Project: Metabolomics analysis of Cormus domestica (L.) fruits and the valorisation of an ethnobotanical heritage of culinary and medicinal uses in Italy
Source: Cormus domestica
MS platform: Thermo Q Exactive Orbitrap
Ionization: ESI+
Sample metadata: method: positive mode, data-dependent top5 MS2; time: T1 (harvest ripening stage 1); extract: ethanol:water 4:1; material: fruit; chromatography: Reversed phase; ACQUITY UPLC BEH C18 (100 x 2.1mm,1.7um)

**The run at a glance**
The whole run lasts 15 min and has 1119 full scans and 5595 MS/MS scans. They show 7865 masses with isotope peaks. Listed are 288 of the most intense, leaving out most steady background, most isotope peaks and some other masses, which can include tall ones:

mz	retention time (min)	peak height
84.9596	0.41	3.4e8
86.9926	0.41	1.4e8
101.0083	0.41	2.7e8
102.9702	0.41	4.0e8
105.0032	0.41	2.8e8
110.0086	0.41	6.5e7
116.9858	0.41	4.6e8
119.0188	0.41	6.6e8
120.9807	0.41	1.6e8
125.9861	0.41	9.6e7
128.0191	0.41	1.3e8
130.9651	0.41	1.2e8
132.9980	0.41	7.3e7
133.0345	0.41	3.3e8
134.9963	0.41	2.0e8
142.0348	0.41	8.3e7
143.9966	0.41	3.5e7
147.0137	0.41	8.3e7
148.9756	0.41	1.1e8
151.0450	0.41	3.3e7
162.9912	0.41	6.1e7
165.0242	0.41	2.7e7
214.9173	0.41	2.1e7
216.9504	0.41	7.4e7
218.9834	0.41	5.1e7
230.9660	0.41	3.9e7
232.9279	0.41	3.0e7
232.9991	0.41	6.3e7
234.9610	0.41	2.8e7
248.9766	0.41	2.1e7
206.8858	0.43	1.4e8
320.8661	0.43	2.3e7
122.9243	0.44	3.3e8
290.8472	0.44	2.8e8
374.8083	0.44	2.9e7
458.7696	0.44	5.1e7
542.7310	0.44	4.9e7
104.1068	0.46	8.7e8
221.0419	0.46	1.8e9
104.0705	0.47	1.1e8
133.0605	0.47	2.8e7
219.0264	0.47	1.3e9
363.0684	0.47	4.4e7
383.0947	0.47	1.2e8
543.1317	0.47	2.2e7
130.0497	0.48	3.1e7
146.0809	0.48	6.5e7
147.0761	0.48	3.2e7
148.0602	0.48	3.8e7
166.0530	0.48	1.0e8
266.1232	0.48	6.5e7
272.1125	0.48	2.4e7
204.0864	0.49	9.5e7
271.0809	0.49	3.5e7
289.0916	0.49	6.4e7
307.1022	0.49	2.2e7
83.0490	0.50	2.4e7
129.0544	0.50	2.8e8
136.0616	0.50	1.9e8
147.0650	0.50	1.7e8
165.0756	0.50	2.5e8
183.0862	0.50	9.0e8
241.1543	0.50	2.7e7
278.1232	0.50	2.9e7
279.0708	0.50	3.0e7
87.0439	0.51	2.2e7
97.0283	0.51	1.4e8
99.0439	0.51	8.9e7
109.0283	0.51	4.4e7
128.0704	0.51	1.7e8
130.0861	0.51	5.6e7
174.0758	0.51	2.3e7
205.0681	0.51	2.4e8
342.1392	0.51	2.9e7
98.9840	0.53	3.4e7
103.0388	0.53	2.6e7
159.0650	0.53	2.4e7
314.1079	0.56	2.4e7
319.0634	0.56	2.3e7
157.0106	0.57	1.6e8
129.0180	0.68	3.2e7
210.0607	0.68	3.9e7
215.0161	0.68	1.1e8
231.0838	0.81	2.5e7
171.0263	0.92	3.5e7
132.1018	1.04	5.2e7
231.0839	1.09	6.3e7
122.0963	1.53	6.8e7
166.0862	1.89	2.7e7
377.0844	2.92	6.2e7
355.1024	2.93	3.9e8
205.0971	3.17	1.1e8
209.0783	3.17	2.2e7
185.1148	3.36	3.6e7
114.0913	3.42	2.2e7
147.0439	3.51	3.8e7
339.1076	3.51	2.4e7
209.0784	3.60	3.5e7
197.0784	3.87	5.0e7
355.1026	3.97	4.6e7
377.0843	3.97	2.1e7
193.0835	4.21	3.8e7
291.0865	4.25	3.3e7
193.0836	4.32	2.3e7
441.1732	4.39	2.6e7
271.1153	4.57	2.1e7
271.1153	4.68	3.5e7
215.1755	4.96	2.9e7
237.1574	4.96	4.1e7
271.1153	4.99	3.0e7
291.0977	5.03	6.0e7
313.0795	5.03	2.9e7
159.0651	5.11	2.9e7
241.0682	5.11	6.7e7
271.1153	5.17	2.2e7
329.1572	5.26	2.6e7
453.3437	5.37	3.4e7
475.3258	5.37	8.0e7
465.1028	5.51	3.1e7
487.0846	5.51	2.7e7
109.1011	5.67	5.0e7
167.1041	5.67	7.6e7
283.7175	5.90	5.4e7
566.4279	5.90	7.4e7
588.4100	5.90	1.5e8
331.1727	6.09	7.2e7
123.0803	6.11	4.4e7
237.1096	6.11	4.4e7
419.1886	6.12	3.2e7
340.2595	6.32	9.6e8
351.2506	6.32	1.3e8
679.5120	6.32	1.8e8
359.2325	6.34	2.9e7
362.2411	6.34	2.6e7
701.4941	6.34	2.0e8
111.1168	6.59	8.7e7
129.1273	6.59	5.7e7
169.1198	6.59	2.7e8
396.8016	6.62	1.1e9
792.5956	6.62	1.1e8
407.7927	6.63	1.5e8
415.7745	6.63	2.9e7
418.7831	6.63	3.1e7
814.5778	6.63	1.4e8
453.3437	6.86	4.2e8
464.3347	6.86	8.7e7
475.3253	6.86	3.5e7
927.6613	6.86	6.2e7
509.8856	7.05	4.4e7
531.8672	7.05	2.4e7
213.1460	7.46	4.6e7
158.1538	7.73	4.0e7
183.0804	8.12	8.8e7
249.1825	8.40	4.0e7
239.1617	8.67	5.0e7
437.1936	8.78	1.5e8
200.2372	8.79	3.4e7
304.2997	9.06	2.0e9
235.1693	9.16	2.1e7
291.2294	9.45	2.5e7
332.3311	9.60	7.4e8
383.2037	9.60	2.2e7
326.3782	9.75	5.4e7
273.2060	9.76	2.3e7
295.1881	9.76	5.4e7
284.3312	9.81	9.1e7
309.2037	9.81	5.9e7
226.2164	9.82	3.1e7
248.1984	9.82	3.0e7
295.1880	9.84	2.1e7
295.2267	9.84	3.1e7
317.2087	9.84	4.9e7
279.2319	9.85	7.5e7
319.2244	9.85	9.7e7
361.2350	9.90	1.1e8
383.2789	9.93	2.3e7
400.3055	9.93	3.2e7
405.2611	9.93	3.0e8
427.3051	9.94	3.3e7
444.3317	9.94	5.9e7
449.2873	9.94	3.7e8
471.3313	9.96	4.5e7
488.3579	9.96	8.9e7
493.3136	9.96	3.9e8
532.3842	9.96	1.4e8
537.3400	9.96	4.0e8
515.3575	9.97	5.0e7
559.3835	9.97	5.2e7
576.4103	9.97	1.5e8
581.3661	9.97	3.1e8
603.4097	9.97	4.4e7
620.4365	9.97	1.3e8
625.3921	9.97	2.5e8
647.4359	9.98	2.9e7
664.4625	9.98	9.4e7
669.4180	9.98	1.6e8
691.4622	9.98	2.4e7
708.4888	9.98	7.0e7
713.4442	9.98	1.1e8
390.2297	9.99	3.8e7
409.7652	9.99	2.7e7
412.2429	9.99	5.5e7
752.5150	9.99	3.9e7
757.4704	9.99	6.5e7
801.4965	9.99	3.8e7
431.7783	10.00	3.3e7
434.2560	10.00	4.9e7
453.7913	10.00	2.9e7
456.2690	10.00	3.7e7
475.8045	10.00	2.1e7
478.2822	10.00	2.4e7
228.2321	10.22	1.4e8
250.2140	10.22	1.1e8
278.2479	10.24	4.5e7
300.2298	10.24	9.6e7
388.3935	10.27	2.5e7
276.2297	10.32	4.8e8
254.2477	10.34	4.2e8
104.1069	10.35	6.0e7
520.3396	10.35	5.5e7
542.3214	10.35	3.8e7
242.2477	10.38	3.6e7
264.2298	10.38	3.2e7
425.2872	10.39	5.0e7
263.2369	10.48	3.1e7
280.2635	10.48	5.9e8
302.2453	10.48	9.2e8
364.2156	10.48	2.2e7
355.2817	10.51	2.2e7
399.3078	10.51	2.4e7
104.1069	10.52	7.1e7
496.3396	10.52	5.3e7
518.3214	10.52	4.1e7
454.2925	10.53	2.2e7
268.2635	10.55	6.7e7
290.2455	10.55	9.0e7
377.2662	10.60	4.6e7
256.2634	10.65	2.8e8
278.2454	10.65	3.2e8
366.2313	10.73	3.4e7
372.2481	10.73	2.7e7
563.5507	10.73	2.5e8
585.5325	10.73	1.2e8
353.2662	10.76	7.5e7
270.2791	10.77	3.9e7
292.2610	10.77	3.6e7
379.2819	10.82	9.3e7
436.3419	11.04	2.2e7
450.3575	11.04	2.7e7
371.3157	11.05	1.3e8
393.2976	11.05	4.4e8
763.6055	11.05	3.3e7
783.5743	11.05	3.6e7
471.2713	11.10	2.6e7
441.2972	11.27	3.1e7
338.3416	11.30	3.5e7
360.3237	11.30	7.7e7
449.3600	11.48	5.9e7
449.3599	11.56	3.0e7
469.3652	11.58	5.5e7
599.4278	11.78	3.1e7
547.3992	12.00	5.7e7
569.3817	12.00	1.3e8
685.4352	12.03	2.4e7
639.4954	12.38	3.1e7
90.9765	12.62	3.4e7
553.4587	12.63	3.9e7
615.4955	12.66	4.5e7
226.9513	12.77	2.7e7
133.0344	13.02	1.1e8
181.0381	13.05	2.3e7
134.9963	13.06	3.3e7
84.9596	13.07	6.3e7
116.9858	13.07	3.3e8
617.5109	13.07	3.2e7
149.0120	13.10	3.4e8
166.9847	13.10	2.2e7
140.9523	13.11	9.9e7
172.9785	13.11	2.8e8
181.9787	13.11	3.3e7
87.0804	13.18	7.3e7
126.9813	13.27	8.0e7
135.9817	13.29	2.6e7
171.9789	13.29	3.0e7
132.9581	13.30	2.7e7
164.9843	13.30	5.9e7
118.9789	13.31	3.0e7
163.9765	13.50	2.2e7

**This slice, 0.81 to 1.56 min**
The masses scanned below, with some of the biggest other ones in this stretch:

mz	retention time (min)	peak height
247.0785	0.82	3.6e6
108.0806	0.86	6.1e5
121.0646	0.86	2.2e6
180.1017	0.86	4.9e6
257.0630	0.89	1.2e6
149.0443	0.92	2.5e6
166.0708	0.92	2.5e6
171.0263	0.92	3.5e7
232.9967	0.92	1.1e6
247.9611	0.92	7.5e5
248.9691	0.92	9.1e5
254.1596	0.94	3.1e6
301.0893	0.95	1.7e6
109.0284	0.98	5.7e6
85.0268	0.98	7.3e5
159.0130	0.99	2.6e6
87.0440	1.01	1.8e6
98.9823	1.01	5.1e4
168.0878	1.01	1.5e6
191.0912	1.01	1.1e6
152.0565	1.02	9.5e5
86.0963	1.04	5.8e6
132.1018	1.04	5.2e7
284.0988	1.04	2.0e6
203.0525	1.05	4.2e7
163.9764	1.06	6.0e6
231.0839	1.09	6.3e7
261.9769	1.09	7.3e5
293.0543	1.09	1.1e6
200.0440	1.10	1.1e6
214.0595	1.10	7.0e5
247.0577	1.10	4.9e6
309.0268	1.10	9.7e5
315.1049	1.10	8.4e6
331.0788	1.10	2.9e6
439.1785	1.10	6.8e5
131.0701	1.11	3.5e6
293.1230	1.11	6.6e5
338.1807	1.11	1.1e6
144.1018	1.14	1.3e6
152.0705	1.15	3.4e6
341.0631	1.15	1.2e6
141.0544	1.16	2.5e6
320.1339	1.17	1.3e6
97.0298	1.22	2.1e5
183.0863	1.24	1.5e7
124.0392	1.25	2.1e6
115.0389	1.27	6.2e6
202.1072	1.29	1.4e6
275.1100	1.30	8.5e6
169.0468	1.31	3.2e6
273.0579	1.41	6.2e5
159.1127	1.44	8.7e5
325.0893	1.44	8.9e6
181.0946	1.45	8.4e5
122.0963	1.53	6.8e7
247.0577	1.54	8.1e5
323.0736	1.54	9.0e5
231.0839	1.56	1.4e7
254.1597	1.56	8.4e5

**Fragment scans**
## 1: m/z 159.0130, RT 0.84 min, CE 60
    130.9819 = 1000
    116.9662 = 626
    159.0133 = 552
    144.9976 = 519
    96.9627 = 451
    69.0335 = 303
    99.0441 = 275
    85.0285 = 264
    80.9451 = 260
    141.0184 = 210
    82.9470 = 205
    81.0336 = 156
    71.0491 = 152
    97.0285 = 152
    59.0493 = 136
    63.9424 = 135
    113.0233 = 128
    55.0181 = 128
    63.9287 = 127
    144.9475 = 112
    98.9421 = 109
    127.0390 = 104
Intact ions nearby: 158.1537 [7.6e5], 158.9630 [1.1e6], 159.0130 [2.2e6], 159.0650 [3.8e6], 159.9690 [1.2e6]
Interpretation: Likely inorganic or metal-containing ion. (p = 0.80) The spectrum may be mixed.

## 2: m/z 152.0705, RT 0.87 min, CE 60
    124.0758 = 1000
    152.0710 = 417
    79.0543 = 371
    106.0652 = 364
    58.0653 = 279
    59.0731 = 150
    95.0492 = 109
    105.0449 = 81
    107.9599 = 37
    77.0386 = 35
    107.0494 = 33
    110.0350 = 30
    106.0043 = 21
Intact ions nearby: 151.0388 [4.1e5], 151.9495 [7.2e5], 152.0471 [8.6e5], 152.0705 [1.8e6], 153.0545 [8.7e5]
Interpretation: Assigned ions: 124.0758 C7H10NO+, 79.0543 C6H7+. The ion is C8H10NO2+. (p = 1.00)

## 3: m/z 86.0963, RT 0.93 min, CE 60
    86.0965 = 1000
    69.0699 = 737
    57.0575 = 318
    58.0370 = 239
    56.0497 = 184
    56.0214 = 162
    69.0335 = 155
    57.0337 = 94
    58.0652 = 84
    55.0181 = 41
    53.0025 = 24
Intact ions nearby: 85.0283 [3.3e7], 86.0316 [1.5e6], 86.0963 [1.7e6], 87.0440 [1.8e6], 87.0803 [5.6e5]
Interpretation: Fragments: 69.0699 C5H9+, 58.0652 C3H8N+, 56.0497 C3H6N+. The ion is C5H12N+. Possibly formed in the source. (p = 0.99)

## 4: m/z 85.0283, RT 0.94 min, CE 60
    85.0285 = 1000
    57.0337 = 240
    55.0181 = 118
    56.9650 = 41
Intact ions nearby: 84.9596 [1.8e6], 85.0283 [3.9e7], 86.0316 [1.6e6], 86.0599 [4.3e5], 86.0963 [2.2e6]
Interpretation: Fragment formulas: 57.0337 C3H5O+, 55.0181 C3H3O+. The ion is C4H5O2+. Possibly formed in the source. (p = 0.99)

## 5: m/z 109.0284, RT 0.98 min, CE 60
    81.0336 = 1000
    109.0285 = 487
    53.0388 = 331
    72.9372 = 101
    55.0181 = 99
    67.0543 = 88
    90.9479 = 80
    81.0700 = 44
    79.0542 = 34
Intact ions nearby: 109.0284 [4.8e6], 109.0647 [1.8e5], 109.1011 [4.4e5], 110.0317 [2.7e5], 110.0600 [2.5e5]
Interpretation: Assigned product ions: 81.0336 C5H5O+, 53.0388 C4H5+. The ion is C6H5O2+. (p = 1.00).
Structure candidates, most likely first: 1,4-benzoquinone, O=C1C=CC(=O)C=C1 as [M+H]+ (0.27); 5-Hydroxymethyl-2-furancarboxaldehyde, O=Cc1ccc(CO)o1 as [M+H-H2O]+ (0.10); 1,2-Benzoquinone, O=C1C=CC=CC1=O as [M+H]+ (0.06); something else (0.57)

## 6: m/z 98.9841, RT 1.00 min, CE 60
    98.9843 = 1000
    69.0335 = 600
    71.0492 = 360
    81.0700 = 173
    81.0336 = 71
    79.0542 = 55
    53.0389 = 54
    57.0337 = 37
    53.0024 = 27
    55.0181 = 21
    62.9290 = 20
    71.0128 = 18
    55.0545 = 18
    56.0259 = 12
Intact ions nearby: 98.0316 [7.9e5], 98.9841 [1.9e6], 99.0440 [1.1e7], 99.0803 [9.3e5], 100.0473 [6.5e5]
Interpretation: Not annotated. The spectrum may be mixed.

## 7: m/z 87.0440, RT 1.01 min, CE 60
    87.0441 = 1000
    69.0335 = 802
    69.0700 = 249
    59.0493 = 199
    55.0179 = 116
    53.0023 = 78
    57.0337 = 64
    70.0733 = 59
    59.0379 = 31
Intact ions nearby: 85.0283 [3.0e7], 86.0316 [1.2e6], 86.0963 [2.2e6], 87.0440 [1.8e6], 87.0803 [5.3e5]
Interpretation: Assigned product ions: 69.0335 C4H5O+, 59.0493 C3H7O+, 57.0337 C3H5O+, 55.0179 C3H3O+, 53.0023 C3HO+. C4H7O2+; most likely C4H6O2 as [M+H]+. No structure assigned. (p = 0.96).
Structure candidates for C4H6O2 [M+H]+, most likely first: gamma-Butyrolactone, O=C1CCCO1 (0.06); Cyclopropane carboxylic acid, O=C(O)C1CC1 (0.03); CC(=O)C(C)=O (0.03); something else (0.88)

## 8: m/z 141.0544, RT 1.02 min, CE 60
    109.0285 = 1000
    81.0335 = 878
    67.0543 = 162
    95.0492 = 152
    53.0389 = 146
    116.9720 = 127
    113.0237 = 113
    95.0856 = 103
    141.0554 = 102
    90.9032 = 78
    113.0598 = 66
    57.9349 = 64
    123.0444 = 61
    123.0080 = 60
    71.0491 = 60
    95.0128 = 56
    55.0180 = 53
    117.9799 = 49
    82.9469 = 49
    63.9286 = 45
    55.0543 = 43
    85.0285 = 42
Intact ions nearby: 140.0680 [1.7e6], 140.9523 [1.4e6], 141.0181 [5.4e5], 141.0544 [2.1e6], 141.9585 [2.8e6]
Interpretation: Neutral losses: CH4O to 109.0285, C2H4O2 to 81.0335. Peaks explained: 109.0285 C6H5O2+, 95.0492 C6H7O+, 81.0335 C5H5O+, 67.0543 C5H7+. C7H9O3+; most likely C7H8O3 as [M+H]+. No structure assigned. (p = 0.83) The spectrum may be mixed.

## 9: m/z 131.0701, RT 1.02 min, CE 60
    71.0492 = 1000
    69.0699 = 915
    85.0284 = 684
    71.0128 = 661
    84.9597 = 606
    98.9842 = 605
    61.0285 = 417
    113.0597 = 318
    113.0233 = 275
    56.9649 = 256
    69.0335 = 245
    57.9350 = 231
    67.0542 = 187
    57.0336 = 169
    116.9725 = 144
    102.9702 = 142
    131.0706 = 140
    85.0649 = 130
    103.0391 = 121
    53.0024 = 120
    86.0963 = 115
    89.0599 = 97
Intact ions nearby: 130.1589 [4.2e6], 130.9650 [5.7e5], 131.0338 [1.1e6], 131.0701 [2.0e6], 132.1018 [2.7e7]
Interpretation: Neutral losses: H2O to 113.0597, C2H6O to 85.0284, C2H4O2 to 71.0492. Fragments with one fitting formula: 85.0284 C4H5O2+, 71.0492 C4H7O+, 71.0128 C3H3O2+, 69.0699 C5H9+, 61.0285 C2H5O2+. The spectrum may be mixed.

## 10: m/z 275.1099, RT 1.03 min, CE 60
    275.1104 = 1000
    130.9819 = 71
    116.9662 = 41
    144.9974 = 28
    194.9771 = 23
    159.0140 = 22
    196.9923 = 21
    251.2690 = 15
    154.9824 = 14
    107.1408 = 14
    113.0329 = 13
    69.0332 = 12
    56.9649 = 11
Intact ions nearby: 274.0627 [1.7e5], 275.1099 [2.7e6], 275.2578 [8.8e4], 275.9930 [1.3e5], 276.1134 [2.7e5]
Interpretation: Ion formula probably C10H20NaO7+. A better scan would help confirm this.

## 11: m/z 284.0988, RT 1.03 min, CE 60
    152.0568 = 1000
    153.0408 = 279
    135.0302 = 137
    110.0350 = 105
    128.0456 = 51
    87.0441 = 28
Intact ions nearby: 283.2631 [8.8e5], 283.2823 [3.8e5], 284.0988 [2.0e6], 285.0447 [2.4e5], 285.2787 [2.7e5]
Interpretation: Fragments: 153.0408 C5H5N4O2+, 152.0568 C5H6N5O+, 135.0302 C5H3N4O+, 110.0350 C4H4N3O+. C10H14N5O5+; most likely C10H13N5O5 as [M+H]+. No structure assigned. (p = 1.00). Class: Purine nucleosides.
Structure candidates for C10H13N5O5 [M+H]+, most likely first: Guanosine, Nc1nc2c(ncn2C2OC(CO)C(O)C2O)c(=O)[nH]1 (0.43); something else (0.57)

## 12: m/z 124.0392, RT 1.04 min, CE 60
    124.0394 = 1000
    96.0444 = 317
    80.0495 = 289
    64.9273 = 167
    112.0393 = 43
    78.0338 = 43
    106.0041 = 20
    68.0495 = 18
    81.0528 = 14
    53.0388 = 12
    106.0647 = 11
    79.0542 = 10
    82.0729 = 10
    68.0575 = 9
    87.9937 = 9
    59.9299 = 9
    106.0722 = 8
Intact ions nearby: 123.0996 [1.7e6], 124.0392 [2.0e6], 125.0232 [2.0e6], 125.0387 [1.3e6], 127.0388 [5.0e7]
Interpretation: Neutral losses: CO to 96.0444, CO2 to 80.0495, CH2O2 to 78.0338. Fragments: 96.0444 C5H6NO+, 80.0495 C5H6N+, 78.0338 C5H4N+. Likely nicotinic acid, O=C(O)c1cccnc1 or a close isomer (C6H5NO2, [M+H]+). (p = 0.73). Class: Pyridines and derivatives.
Structure candidates for C6H5NO2 [M+H]+, most likely first: nicotinic acid, O=C(O)c1cccnc1 (0.36); Isonicotinic acid, O=C(O)c1ccncc1 (0.07); 1,4-dihydrofuro[3,4-b]pyrrol-6-one, O=C1OCc2cc[nH]c21 (0.03); something else (0.54)

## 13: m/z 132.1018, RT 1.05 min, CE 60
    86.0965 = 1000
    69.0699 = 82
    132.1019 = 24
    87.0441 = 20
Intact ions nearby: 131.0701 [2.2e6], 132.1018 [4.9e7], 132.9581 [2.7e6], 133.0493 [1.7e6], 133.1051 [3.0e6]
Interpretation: Assigned ions: 86.0965 C5H12N+, 69.0699 C5H9+. C6H14NO2+; most likely C6H13NO2 as [M+H]+. No structure assigned. (p = 0.99). Class: Carboxylic acids and derivatives.
Structure candidates for C6H13NO2 [M+H]+, most likely first: Leucine, CC(C)CC(N)C(=O)O (0.27); Isoleucine, CCC(C)C(N)C(=O)O (0.07); Norleucine, CCCCC(N)C(=O)O (0.03); something else (0.63)

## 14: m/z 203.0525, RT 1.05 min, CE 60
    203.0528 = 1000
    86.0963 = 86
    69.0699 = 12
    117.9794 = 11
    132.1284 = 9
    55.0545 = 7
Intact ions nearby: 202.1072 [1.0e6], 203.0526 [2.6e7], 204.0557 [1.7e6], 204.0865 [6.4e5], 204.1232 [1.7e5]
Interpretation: Unassigned.

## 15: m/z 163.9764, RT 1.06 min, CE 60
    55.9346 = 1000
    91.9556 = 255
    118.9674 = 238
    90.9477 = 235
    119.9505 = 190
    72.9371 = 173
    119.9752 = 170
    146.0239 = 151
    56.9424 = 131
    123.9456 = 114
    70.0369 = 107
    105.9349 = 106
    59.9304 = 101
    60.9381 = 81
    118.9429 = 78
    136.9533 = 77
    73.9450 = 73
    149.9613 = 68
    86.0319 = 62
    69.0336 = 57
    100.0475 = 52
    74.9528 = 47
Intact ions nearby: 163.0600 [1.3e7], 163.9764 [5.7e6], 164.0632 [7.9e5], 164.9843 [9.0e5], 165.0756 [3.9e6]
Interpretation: Likely inorganic or metal-containing ion. (p = 0.80)

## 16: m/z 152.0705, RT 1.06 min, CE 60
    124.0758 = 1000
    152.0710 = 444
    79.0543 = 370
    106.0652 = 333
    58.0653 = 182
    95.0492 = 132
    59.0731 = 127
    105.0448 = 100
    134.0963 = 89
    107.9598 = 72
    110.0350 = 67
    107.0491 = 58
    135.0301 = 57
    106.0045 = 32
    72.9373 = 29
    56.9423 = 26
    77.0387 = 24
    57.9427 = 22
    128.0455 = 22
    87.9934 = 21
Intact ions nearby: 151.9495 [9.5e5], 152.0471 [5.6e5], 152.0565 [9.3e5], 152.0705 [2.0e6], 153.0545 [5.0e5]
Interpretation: Peaks explained: 124.0758 C7H10NO+, 106.0652 C7H8N+, 95.0492 C6H7O+, 79.0543 C6H7+. The ion is C8H10NO2+. (p = 1.00)

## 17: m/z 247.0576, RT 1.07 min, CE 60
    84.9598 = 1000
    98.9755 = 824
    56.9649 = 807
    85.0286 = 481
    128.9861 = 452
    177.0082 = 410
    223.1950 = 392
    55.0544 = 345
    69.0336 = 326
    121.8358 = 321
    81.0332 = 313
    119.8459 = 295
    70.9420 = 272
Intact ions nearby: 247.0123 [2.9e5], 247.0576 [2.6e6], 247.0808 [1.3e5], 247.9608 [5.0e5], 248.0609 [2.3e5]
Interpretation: The ion is C8H16KO6+. This ion alone may not settle the call. Some main peaks are unassigned, so the spectrum may be mixed.

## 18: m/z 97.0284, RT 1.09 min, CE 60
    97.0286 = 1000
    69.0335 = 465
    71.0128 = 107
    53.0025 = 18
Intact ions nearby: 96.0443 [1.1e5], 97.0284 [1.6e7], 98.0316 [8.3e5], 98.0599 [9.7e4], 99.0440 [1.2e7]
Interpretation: The ion is C5H5O2+. (p = 1.00)

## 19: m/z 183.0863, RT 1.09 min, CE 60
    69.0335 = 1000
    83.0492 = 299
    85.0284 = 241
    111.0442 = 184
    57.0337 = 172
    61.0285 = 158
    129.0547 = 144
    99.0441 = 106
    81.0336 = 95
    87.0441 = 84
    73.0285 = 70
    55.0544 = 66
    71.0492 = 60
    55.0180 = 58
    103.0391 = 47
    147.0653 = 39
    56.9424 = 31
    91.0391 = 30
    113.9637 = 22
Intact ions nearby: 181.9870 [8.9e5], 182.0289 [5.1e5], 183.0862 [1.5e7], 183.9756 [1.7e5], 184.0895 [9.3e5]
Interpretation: Fragments: 111.0442 C6H7O2+, 85.0284 C4H5O2+, 83.0492 C5H7O+, 69.0335 C4H5O+. [M+H]+ of C6H14O6. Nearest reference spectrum Mannitol, OCC(O)C(O)C(O)C(O)CO; the fit is partial, so an isomer is as likely. Compound class: Organic oxygen compounds > Organooxygen compounds.

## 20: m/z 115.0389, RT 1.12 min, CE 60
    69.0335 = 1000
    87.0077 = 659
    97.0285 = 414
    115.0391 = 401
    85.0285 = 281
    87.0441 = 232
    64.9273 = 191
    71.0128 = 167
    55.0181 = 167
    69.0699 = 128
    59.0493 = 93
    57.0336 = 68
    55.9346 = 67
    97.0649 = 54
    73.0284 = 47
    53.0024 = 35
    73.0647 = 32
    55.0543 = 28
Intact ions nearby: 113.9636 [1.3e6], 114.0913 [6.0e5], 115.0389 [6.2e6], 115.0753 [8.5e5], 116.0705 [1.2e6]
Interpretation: Assigned product ions: 97.0285 C5H5O2+, 87.0077 C3H3O3+, 85.0285 C4H5O2+, 69.0335 C4H5O+. The ion is C5H7O3+. (p = 1.00)

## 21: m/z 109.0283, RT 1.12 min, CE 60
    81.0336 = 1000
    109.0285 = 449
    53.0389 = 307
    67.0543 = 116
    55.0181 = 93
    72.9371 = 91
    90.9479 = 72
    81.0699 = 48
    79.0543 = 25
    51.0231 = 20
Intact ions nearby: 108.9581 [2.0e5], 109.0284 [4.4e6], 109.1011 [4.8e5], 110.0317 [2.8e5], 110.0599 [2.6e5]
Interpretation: Fragments: 81.0336 C5H5O+, 55.0181 C3H3O+, 53.0389 C4H5+. The ion is C6H5O2+. (p = 1.00).
Structure candidates, most likely first: 1,4-benzoquinone, O=C1C=CC(=O)C=C1 as [M+H]+ (0.27); 5-Hydroxymethyl-2-furancarboxaldehyde, O=Cc1ccc(CO)o1 as [M+H-H2O]+ (0.10); 1,2-Benzoquinone, O=C1C=CC=CC1=O as [M+H]+ (0.06); something else (0.57)

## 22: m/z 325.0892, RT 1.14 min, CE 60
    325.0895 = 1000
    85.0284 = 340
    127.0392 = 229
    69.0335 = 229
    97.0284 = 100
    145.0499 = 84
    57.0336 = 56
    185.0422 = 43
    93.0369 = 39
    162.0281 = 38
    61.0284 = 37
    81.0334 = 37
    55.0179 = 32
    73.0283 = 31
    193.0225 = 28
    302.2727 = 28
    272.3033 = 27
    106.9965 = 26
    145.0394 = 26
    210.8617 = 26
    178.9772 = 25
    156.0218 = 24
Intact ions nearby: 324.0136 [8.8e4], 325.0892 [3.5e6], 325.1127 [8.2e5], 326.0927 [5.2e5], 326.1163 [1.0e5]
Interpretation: Fragments: 127.0392 C6H7O3+, 85.0284 C4H5O2+. C13H18NaO8+; most likely C13H18O8 as [M+Na]+. No structure assigned. (p = 0.94) Class: Organooxygen compounds.

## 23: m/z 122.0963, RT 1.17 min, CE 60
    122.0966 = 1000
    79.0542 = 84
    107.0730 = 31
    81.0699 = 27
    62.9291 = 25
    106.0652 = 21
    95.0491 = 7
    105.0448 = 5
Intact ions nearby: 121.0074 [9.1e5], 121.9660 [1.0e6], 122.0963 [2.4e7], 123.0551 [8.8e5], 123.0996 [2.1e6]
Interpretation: Peaks explained: 106.0652 C7H8N+, 81.0699 C6H9+, 79.0542 C6H7+. The ion is C8H12N+. (p = 1.00) Class: Pyridines and derivatives.

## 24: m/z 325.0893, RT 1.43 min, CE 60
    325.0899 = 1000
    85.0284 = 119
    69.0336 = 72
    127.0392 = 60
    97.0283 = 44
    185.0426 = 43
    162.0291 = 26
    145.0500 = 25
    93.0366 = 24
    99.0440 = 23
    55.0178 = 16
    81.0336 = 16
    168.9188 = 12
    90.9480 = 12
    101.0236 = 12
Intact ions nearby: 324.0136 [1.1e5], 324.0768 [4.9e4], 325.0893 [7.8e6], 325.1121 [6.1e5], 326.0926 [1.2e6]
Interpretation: Peaks explained: 85.0284 C4H5O2+, 69.0336 C4H5O+. C13H18NaO8+; most likely C13H18O8 as [M+Na]+. No structure assigned. (p = 0.95) Class: Organooxygen compounds.

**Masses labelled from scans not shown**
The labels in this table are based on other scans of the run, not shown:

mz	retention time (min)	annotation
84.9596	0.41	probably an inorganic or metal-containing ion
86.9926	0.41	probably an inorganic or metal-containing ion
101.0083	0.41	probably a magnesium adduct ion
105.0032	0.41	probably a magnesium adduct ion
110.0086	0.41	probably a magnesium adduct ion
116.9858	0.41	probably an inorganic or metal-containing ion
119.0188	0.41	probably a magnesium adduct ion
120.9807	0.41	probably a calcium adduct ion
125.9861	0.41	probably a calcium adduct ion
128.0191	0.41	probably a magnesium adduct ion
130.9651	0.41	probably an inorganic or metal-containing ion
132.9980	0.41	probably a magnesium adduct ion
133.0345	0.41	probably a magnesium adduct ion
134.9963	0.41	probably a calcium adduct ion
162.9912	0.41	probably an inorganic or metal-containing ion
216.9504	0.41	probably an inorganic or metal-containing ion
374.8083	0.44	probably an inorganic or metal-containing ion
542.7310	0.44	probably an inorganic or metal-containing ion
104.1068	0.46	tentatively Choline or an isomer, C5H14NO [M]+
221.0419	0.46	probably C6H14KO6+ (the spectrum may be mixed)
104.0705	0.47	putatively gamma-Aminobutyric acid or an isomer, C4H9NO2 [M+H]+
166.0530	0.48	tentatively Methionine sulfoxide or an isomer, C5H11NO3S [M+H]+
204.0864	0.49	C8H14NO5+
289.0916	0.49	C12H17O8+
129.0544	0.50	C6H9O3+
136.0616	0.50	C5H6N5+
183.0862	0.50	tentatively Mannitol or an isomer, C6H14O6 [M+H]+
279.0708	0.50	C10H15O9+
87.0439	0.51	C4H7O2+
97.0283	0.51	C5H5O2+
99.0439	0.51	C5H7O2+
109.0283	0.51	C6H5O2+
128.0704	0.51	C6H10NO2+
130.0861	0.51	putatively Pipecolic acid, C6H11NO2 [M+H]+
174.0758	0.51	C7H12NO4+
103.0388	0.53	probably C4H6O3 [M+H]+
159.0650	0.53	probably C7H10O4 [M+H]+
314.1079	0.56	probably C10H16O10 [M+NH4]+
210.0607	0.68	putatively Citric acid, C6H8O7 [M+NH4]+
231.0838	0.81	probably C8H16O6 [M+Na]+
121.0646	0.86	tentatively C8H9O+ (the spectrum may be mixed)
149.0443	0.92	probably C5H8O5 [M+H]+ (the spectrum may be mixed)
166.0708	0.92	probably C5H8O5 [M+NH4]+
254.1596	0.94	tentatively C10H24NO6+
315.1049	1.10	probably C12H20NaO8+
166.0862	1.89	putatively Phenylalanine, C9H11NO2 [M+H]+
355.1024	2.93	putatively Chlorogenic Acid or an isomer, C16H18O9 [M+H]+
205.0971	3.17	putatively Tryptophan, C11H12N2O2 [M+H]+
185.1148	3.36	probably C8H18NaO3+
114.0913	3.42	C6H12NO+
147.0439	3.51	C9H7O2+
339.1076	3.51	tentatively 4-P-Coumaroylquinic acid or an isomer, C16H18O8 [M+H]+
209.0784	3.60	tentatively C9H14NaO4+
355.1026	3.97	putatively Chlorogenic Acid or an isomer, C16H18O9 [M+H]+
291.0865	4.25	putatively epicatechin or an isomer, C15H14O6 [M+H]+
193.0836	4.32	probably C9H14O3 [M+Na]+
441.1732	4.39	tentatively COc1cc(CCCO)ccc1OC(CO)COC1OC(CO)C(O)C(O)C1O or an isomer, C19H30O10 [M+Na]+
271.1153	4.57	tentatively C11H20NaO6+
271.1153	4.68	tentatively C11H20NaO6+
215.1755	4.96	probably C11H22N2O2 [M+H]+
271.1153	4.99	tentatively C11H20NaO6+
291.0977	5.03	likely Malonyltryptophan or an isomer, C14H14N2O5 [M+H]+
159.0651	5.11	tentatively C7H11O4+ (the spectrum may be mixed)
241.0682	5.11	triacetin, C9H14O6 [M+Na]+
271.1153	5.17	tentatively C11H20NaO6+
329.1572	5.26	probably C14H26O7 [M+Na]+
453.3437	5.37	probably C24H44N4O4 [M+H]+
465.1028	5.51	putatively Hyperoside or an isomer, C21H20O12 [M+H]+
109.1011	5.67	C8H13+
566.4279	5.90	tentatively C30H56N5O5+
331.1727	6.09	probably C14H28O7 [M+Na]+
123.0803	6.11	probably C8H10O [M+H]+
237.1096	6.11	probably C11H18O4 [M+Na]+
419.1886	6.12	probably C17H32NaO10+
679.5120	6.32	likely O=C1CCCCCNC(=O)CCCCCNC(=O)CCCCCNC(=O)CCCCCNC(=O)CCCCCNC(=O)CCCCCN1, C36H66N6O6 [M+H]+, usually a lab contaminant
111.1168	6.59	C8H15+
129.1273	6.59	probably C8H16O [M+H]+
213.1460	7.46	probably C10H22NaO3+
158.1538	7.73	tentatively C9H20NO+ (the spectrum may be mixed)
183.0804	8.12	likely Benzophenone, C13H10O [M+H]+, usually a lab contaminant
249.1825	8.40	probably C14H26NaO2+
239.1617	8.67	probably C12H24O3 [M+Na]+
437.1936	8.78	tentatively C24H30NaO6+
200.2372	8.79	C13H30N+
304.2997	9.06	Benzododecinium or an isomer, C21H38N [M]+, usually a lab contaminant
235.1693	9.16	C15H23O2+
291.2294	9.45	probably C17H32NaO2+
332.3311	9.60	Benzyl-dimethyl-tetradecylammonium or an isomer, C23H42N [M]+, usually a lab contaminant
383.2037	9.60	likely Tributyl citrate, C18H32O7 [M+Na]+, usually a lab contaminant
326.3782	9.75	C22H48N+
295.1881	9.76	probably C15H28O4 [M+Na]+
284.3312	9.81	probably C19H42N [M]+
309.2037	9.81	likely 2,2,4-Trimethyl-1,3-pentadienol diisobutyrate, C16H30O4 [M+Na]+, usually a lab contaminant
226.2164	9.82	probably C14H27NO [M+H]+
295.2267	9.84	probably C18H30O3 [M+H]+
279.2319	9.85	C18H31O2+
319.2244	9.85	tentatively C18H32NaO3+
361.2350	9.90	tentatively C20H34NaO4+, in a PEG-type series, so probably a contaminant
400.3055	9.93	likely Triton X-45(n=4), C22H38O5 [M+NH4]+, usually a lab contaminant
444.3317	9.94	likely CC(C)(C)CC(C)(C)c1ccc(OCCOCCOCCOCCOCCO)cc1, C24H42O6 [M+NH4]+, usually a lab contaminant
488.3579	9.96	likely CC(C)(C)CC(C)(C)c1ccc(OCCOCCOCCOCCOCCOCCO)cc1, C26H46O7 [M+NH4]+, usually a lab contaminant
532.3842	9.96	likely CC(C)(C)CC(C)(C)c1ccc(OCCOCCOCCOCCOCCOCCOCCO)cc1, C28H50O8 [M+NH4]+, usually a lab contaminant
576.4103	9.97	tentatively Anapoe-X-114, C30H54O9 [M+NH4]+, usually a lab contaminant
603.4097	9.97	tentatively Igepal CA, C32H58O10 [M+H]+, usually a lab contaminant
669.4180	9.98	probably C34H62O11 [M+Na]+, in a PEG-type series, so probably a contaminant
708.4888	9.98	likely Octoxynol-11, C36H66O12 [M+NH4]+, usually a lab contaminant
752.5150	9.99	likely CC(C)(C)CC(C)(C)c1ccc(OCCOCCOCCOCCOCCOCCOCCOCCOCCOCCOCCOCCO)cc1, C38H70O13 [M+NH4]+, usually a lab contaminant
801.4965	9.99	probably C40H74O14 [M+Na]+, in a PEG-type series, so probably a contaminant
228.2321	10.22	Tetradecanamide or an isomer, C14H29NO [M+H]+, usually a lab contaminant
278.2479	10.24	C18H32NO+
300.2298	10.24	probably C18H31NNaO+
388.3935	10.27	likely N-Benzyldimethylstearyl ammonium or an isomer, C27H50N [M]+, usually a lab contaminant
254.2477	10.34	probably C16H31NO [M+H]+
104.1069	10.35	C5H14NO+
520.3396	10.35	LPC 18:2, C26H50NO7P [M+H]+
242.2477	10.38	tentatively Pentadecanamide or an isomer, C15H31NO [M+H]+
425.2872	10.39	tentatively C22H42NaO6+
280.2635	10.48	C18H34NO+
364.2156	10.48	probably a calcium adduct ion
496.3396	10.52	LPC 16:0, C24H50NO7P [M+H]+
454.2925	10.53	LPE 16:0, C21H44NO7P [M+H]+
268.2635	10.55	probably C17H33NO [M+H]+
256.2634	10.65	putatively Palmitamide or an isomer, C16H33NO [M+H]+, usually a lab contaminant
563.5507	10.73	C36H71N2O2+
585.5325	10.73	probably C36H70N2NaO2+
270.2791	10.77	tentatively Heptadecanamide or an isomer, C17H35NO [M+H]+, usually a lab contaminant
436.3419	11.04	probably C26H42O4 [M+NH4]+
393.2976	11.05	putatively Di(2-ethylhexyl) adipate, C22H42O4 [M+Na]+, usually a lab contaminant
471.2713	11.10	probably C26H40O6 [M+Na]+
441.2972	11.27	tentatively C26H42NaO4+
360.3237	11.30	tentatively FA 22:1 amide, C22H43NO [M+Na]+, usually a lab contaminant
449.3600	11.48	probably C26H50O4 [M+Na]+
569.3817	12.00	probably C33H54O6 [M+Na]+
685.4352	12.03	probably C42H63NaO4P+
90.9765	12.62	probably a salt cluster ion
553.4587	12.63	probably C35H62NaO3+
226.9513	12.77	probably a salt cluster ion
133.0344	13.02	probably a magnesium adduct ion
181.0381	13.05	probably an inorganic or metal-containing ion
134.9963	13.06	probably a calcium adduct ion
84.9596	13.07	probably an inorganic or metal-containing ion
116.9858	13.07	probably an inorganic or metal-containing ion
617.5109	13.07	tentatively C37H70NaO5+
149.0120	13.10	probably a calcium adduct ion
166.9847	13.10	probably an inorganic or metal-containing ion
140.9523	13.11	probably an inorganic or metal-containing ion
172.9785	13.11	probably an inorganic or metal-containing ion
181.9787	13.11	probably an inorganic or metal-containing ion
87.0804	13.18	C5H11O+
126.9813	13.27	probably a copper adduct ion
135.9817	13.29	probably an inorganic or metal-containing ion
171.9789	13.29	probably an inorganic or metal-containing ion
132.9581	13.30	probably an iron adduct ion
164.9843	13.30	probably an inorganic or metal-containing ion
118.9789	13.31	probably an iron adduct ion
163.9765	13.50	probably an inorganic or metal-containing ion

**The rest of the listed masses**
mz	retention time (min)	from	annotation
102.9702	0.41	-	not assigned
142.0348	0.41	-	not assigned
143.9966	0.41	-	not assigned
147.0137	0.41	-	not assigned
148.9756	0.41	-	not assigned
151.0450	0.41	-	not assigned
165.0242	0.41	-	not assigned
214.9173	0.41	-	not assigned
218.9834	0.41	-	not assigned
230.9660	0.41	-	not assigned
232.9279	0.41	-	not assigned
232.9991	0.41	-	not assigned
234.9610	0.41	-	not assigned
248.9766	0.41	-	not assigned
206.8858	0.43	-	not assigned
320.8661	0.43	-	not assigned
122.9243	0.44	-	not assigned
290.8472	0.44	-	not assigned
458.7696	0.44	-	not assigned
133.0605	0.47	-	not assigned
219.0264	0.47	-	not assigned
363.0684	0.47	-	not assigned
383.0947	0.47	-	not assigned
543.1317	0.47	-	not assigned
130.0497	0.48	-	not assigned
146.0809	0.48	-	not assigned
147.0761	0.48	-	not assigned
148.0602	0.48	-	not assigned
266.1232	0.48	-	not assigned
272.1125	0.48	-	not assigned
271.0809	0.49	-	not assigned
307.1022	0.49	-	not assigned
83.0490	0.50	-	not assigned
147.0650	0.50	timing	probably [M+H-2H2O]+ of the molecule that gives 183.0862 (tentatively Mannitol or an isomer)
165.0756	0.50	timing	probably [M+H-H2O]+ of the molecule that gives 183.0862 (tentatively Mannitol or an isomer)
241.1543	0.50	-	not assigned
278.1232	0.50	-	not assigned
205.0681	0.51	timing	probably [M+Na]+ of the molecule that gives 183.0862 (tentatively Mannitol or an isomer)
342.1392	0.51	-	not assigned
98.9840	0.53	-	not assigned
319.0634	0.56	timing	probably [M+Na]+ of the molecule that gives 314.1079 (C10H16O10)
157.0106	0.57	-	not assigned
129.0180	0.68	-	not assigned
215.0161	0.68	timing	probably [M+Na]+ of the molecule that gives 210.0607 (putatively Citric acid)
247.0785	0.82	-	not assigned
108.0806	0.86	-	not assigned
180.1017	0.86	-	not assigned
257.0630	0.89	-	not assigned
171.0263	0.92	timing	probably [M+Na]+ of the molecule that gives 149.0443 (C5H8O5)
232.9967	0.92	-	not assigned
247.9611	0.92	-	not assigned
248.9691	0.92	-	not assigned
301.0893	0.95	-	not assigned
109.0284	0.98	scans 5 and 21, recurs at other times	C6H5O2+ (perhaps background, or a peak's tail)
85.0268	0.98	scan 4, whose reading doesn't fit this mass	not assigned
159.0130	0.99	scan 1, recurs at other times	probably an inorganic or metal-containing ion (perhaps background, or a peak's tail)
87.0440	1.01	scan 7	probably C4H6O2 [M+H]+
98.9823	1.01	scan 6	not assigned
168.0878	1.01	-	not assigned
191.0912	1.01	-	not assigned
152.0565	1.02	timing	probably an in-source fragment of the molecule that gives 284.0988 (C10H13N5O5)
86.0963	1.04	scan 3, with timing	C5H12N+, probably an in-source fragment of the molecule that gives 132.1018 (C6H13NO2)
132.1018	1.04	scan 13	probably C6H13NO2 [M+H]+
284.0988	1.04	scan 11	probably C10H13N5O5 [M+H]+
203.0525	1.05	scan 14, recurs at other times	not assigned (perhaps background, or a peak's tail)
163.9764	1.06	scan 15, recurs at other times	probably an inorganic or metal-containing ion (perhaps background, or a peak's tail)
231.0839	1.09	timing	probably [M+Na]+ of the molecule that gives 247.0577 (C8H16O6)
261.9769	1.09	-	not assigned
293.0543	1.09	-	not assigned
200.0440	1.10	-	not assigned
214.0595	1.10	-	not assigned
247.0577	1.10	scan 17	probably C8H16KO6+ (the spectrum may be mixed), which with 231.0839 and 439.1785 fits [M+K]+ of C8H16O6
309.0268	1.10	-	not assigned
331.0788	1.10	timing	probably [M+K]+ of the molecule that gives 315.1049 (C12H20O8)
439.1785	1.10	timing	probably [2M+Na]+ of the molecule that gives 247.0577 (C8H16O6)
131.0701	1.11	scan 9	not assigned
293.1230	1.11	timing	probably [M+H]+ of the molecule that gives 315.1049 (C12H20O8)
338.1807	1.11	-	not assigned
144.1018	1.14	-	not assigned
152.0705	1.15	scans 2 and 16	C8H10NO2+
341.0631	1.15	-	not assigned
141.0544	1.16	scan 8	probably C7H8O3 [M+H]+ (the spectrum may be mixed)
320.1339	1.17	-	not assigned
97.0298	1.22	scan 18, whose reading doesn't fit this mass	not assigned
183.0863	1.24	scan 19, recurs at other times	tentatively Mannitol or an isomer, C6H14O6 [M+H]+ (perhaps background, or a peak's tail)
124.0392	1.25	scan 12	likely nicotinic acid or an isomer, C6H5NO2 [M+H]+
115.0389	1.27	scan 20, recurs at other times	C5H7O3+ (perhaps background, or a peak's tail)
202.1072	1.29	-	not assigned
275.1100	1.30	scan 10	tentatively C10H20NaO7+
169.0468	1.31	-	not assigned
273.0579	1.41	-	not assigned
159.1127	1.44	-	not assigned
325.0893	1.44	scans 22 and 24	probably C13H18O8 [M+Na]+
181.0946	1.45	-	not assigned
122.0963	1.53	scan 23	C8H12N+
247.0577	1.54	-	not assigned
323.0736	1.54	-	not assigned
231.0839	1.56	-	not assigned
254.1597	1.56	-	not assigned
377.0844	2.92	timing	probably [M+Na]+ of the molecule that gives 355.1024 (putatively Chlorogenic Acid or an isomer)
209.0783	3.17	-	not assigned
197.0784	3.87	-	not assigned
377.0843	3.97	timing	probably [M+Na]+ of the molecule that gives 355.1026 (putatively Chlorogenic Acid or an isomer)
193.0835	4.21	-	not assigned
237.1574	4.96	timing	probably [M+Na]+ of the molecule that gives 215.1755 (C11H22N2O2)
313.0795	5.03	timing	probably [M+Na]+ of the molecule that gives 291.0977 (likely Malonyltryptophan or an isomer)
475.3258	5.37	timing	probably [M+Na]+ of the molecule that gives 453.3437 (C24H44N4O4)
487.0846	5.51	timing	probably [M+Na]+ of the molecule that gives 465.1028 (putatively Hyperoside or an isomer)
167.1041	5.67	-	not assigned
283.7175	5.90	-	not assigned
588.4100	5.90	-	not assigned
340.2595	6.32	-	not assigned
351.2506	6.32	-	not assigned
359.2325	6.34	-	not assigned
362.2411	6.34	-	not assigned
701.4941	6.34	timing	probably [M+Na]+ of the molecule that gives 679.5120 (C36H66N6O6), usually a lab contaminant
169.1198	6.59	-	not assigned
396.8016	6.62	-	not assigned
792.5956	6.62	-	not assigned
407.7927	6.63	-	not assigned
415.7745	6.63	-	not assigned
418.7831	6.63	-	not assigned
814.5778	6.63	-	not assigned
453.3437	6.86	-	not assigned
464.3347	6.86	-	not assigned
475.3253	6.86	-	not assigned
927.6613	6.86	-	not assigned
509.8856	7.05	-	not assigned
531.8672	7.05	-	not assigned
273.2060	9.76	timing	probably [M+H]+ of the molecule that gives 295.1881 (C15H28O4)
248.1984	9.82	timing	probably [M+Na]+ of the molecule that gives 226.2164 (C14H27NO)
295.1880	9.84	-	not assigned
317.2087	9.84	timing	probably [M+Na]+ of the molecule that gives 295.2267 (C18H30O3)
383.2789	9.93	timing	probably [M+H]+ of the molecule that gives 400.3055 (likely Triton X-45(n=4)), usually a lab contaminant
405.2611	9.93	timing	probably [M+Na]+ of the molecule that gives 400.3055 (likely Triton X-45(n=4)), usually a lab contaminant
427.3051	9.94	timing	probably [M+H]+ of the molecule that gives 444.3317 (likely CC(C)(C)CC(C)(C)c1ccc(OCCOCCOCCOCCOCCO)cc1), usually a lab contaminant
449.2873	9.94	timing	probably [M+Na]+ of the molecule that gives 444.3317 (likely CC(C)(C)CC(C)(C)c1ccc(OCCOCCOCCOCCOCCO)cc1), usually a lab contaminant
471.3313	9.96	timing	probably [M+H]+ of the molecule that gives 488.3579 (C26H46O7), usually a lab contaminant
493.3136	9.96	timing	probably [M+Na]+ of the molecule that gives 488.3579 (C26H46O7), usually a lab contaminant
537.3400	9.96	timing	probably [M+Na]+ of the molecule that gives 532.3842 (C28H50O8), usually a lab contaminant
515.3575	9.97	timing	probably [M+H]+ of the molecule that gives 532.3842 (C28H50O8), usually a lab contaminant
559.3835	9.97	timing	probably [M+H]+ of the molecule that gives 576.4103 (tentatively Anapoe-X-114), usually a lab contaminant
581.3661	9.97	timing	probably [M+Na]+ of the molecule that gives 576.4103 (tentatively Anapoe-X-114), usually a lab contaminant
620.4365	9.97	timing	probably [M+NH4]+ of the molecule that gives 603.4097 (tentatively Igepal CA), usually a lab contaminant
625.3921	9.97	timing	probably [M+Na]+ of the molecule that gives 603.4097 (tentatively Igepal CA), usually a lab contaminant
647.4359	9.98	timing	probably [M+H]+ of the molecule that gives 669.4180 (C34H62O11), in a PEG-type series, so probably a contaminant
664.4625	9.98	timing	probably [M+NH4]+ of the molecule that gives 669.4180 (C34H62O11), in a PEG-type series, so probably a contaminant
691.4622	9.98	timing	probably [M+H]+ of the molecule that gives 708.4888 (likely Octoxynol-11), usually a lab contaminant
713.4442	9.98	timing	probably [M+Na]+ of the molecule that gives 708.4888 (likely Octoxynol-11), usually a lab contaminant
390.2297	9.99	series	likely a PEG-type polymer or detergent, in a series with steps of C2H4O
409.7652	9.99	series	likely a PEG-type polymer or detergent, in a series with steps of C2H4O
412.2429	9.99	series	likely a PEG-type polymer or detergent, in a series with steps of C2H4O
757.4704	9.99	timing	probably [M+Na]+ of the molecule that gives 752.5150 (C38H70O13), usually a lab contaminant
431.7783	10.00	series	likely a PEG-type polymer or detergent, in a series with steps of C2H4O
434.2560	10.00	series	likely a PEG-type polymer or detergent, in a series with steps of C2H4O
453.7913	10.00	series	likely a PEG-type polymer or detergent, in a series with steps of C2H4O
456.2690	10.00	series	likely a PEG-type polymer or detergent, in a series with steps of C2H4O
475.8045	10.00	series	likely a PEG-type polymer or detergent, in a series with steps of C2H4O
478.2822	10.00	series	likely a PEG-type polymer or detergent, in a series with steps of C2H4O
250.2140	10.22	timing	probably [M+Na]+ of the molecule that gives 228.2321 (Tetradecanamide or an isomer), usually a lab contaminant
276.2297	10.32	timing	probably [M+Na]+ of the molecule that gives 254.2477 (C16H31NO)
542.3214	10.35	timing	probably [M+Na]+ of the molecule that gives 520.3396 (LPC 18:2)
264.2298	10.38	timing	probably [M+Na]+ of the molecule that gives 242.2477 (tentatively Pentadecanamide or an isomer)
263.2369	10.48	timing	probably [M+H-NH3]+ of the molecule that gives 280.2635 (C18H33NO)
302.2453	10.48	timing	probably [M+Na]+ of the molecule that gives 280.2635 (C18H33NO)
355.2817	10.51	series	likely a PEG-type polymer or detergent, in a series with steps of C2H4O
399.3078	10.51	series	likely a PEG-type polymer or detergent, in a series with steps of C2H4O
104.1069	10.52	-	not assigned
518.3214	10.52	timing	probably [M+Na]+ of the molecule that gives 496.3396 (LPC 16:0)
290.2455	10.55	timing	probably [M+Na]+ of the molecule that gives 268.2635 (C17H33NO)
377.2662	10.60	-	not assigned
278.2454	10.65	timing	probably [M+Na]+ of the molecule that gives 256.2634 (putatively Palmitamide or an isomer), usually a lab contaminant
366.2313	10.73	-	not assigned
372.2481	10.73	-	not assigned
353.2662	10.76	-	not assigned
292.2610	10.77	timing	probably [M+Na]+ of the molecule that gives 270.2791 (tentatively Heptadecanamide or an isomer), usually a lab contaminant
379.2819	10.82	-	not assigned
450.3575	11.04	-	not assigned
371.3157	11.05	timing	probably [M+H]+ of the molecule that gives 393.2976 (putatively Di(2-ethylhexyl) adipate), usually a lab contaminant
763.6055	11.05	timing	probably [2M+Na]+ of the molecule that gives 393.2976 (putatively Di(2-ethylhexyl) adipate), usually a lab contaminant
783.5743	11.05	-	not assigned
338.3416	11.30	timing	probably [M+H]+ of the molecule that gives 360.3237 (tentatively FA 22:1 amide), usually a lab contaminant
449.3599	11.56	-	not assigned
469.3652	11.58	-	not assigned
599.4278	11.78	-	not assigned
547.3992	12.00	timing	probably [M+H]+ of the molecule that gives 569.3817 (C33H54O6)
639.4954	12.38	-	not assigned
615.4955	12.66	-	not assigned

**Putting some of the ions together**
- At 0.50 min, 4 masses probably come from one molecule, tentatively Mannitol or an isomer (C6H14O6): 183.0862 [M+H]+, 205.0681 [M+Na]+, 165.0756 [M+H-H2O]+ and 147.0650 [M+H-2H2O]+.
- At 0.56 min, 2 masses probably come from one molecule, C10H16O10: 314.1079 [M+NH4]+ and 319.0634 [M+Na]+.
- At 0.68 min, 2 masses probably come from one molecule, putatively Citric acid (C6H8O7): 210.0607 [M+NH4]+ and 215.0161 [M+Na]+.
- At 0.92 min, 2 masses probably come from one molecule, C5H8O5: 149.0443 [M+H]+ and 171.0263 [M+Na]+.
- At 1.04 min, 2 masses probably come from one molecule, C6H13NO2: 132.1018 [M+H]+ and 86.0963 fragment.
- At 1.04 min, 2 masses probably come from one molecule, C10H13N5O5: 284.0988 [M+H]+ and 152.0565 fragment.
- At 1.10 min, 3 masses probably come from one molecule, C8H16O6: 247.0577 [M+K]+, 231.0839 [M+Na]+ and 439.1785 [2M+Na]+.
- At 1.10 min, 3 masses probably come from one molecule, C12H20O8: 315.1049 [M+Na]+, 293.1230 [M+H]+ and 331.0788 [M+K]+.
- At 2.93 min, 2 masses probably come from one molecule, putatively Chlorogenic Acid or an isomer (C16H18O9): 355.1024 [M+H]+ and 377.0844 [M+Na]+.
- At 3.97 min, 2 masses probably come from one molecule, putatively Chlorogenic Acid or an isomer (C16H18O9): 355.1026 [M+H]+ and 377.0843 [M+Na]+.
- At 4.96 min, 2 masses probably come from one molecule, C11H22N2O2: 215.1755 [M+H]+ and 237.1574 [M+Na]+.
- At 5.03 min, 2 masses probably come from one molecule, likely Malonyltryptophan or an isomer (C14H14N2O5): 291.0977 [M+H]+ and 313.0795 [M+Na]+.
- At 5.37 min, 2 masses probably come from one molecule, C24H44N4O4: 453.3437 [M+H]+ and 475.3258 [M+Na]+.
- At 5.51 min, 2 masses probably come from one molecule, putatively Hyperoside or an isomer (C21H20O12): 465.1028 [M+H]+ and 487.0846 [M+Na]+.
- At 6.32 min, 2 masses probably come from one molecule, likely O=C1CCCCCNC(=O)CCCCCNC(=O)CCCCCNC(=O)CCCCCNC(=O)CCCCCNC(=O)CCCCCN1 (C36H66N6O6), usually a lab contaminant: 679.5120 [M+H]+ and 701.4941 [M+Na]+.
- At 9.76 min, 2 masses probably come from one molecule, C15H28O4: 295.1881 [M+Na]+ and 273.2060 [M+H]+.
- At 9.82 min, 2 masses probably come from one molecule, C14H27NO: 226.2164 [M+H]+ and 248.1984 [M+Na]+.
- At 9.84 min, 2 masses probably come from one molecule, C18H30O3: 295.2267 [M+H]+ and 317.2087 [M+Na]+.
- At 9.93 min, 3 masses probably come from one molecule, likely Triton X-45(n=4) (C22H38O5), usually a lab contaminant: 400.3055 [M+NH4]+, 383.2789 [M+H]+ and 405.2611 [M+Na]+.
- At 9.94 min, 3 masses probably come from one molecule, likely CC(C)(C)CC(C)(C)c1ccc(OCCOCCOCCOCCOCCO)cc1 (C24H42O6), usually a lab contaminant: 444.3317 [M+NH4]+, 427.3051 [M+H]+ and 449.2873 [M+Na]+.
- At 9.96 min, 3 masses probably come from one molecule, likely CC(C)(C)CC(C)(C)c1ccc(OCCOCCOCCOCCOCCOCCOCCO)cc1 (C28H50O8), usually a lab contaminant: 532.3842 [M+NH4]+, 515.3575 [M+H]+ and 537.3400 [M+Na]+.
- At 9.96 min, 3 masses probably come from one molecule, likely CC(C)(C)CC(C)(C)c1ccc(OCCOCCOCCOCCOCCOCCO)cc1 (C26H46O7), usually a lab contaminant: 488.3579 [M+NH4]+, 471.3313 [M+H]+ and 493.3136 [M+Na]+.
- At 9.97 min, 3 masses probably come from one molecule, tentatively Anapoe-X-114 (C30H54O9), usually a lab contaminant: 576.4103 [M+NH4]+, 559.3835 [M+H]+ and 581.3661 [M+Na]+.
- At 9.97 min, 3 masses probably come from one molecule, tentatively Igepal CA (C32H58O10), usually a lab contaminant: 603.4097 [M+H]+, 625.3921 [M+Na]+ and 620.4365 [M+NH4]+.
- At 9.98 min, 3 masses probably come from one molecule, likely Octoxynol-11 (C36H66O12), usually a lab contaminant: 708.4888 [M+NH4]+, 691.4622 [M+H]+ and 713.4442 [M+Na]+.
- At 9.98 min, 3 masses probably come from one molecule, C34H62O11, in a PEG-type series, so probably a contaminant: 669.4180 [M+Na]+, 647.4359 [M+H]+ and 664.4625 [M+NH4]+.
- At 9.99 min, 2 masses probably come from one molecule, likely CC(C)(C)CC(C)(C)c1ccc(OCCOCCOCCOCCOCCOCCOCCOCCOCCOCCOCCOCCO)cc1 (C38H70O13), usually a lab contaminant: 752.5150 [M+NH4]+ and 757.4704 [M+Na]+.
- At 10.22 min, 2 masses probably come from one molecule, Tetradecanamide or an isomer (C14H29NO), usually a lab contaminant: 228.2321 [M+H]+ and 250.2140 [M+Na]+.
- At 10.34 min, 2 masses probably come from one molecule, C16H31NO: 254.2477 [M+H]+ and 276.2297 [M+Na]+.
- At 10.35 min, 2 masses probably come from one molecule, LPC 18:2 (C26H50NO7P): 520.3396 [M+H]+ and 542.3214 [M+Na]+.
- At 10.38 min, 2 masses probably come from one molecule, tentatively Pentadecanamide or an isomer (C15H31NO): 242.2477 [M+H]+ and 264.2298 [M+Na]+.
- At 10.48 min, 3 masses probably come from one molecule, C18H33NO: 280.2635 [M+H]+, 302.2453 [M+Na]+ and 263.2369 [M+H-NH3]+.
- At 10.52 min, 2 masses probably come from one molecule, LPC 16:0 (C24H50NO7P): 496.3396 [M+H]+ and 518.3214 [M+Na]+.
- At 10.55 min, 2 masses probably come from one molecule, C17H33NO: 268.2635 [M+H]+ and 290.2455 [M+Na]+.
- At 10.65 min, 2 masses probably come from one molecule, putatively Palmitamide or an isomer (C16H33NO), usually a lab contaminant: 256.2634 [M+H]+ and 278.2454 [M+Na]+.
- At 10.77 min, 2 masses probably come from one molecule, tentatively Heptadecanamide or an isomer (C17H35NO), usually a lab contaminant: 270.2791 [M+H]+ and 292.2610 [M+Na]+.
- At 11.05 min, 3 masses probably come from one molecule, putatively Di(2-ethylhexyl) adipate (C22H42O4), usually a lab contaminant: 393.2976 [M+Na]+, 371.3157 [M+H]+ and 763.6055 [2M+Na]+.
- At 11.30 min, 2 masses probably come from one molecule, tentatively FA 22:1 amide (C22H43NO), usually a lab contaminant: 360.3237 [M+Na]+ and 338.3416 [M+H]+.
- At 12.00 min, 2 masses probably come from one molecule, C33H54O6: 569.3817 [M+Na]+ and 547.3992 [M+H]+.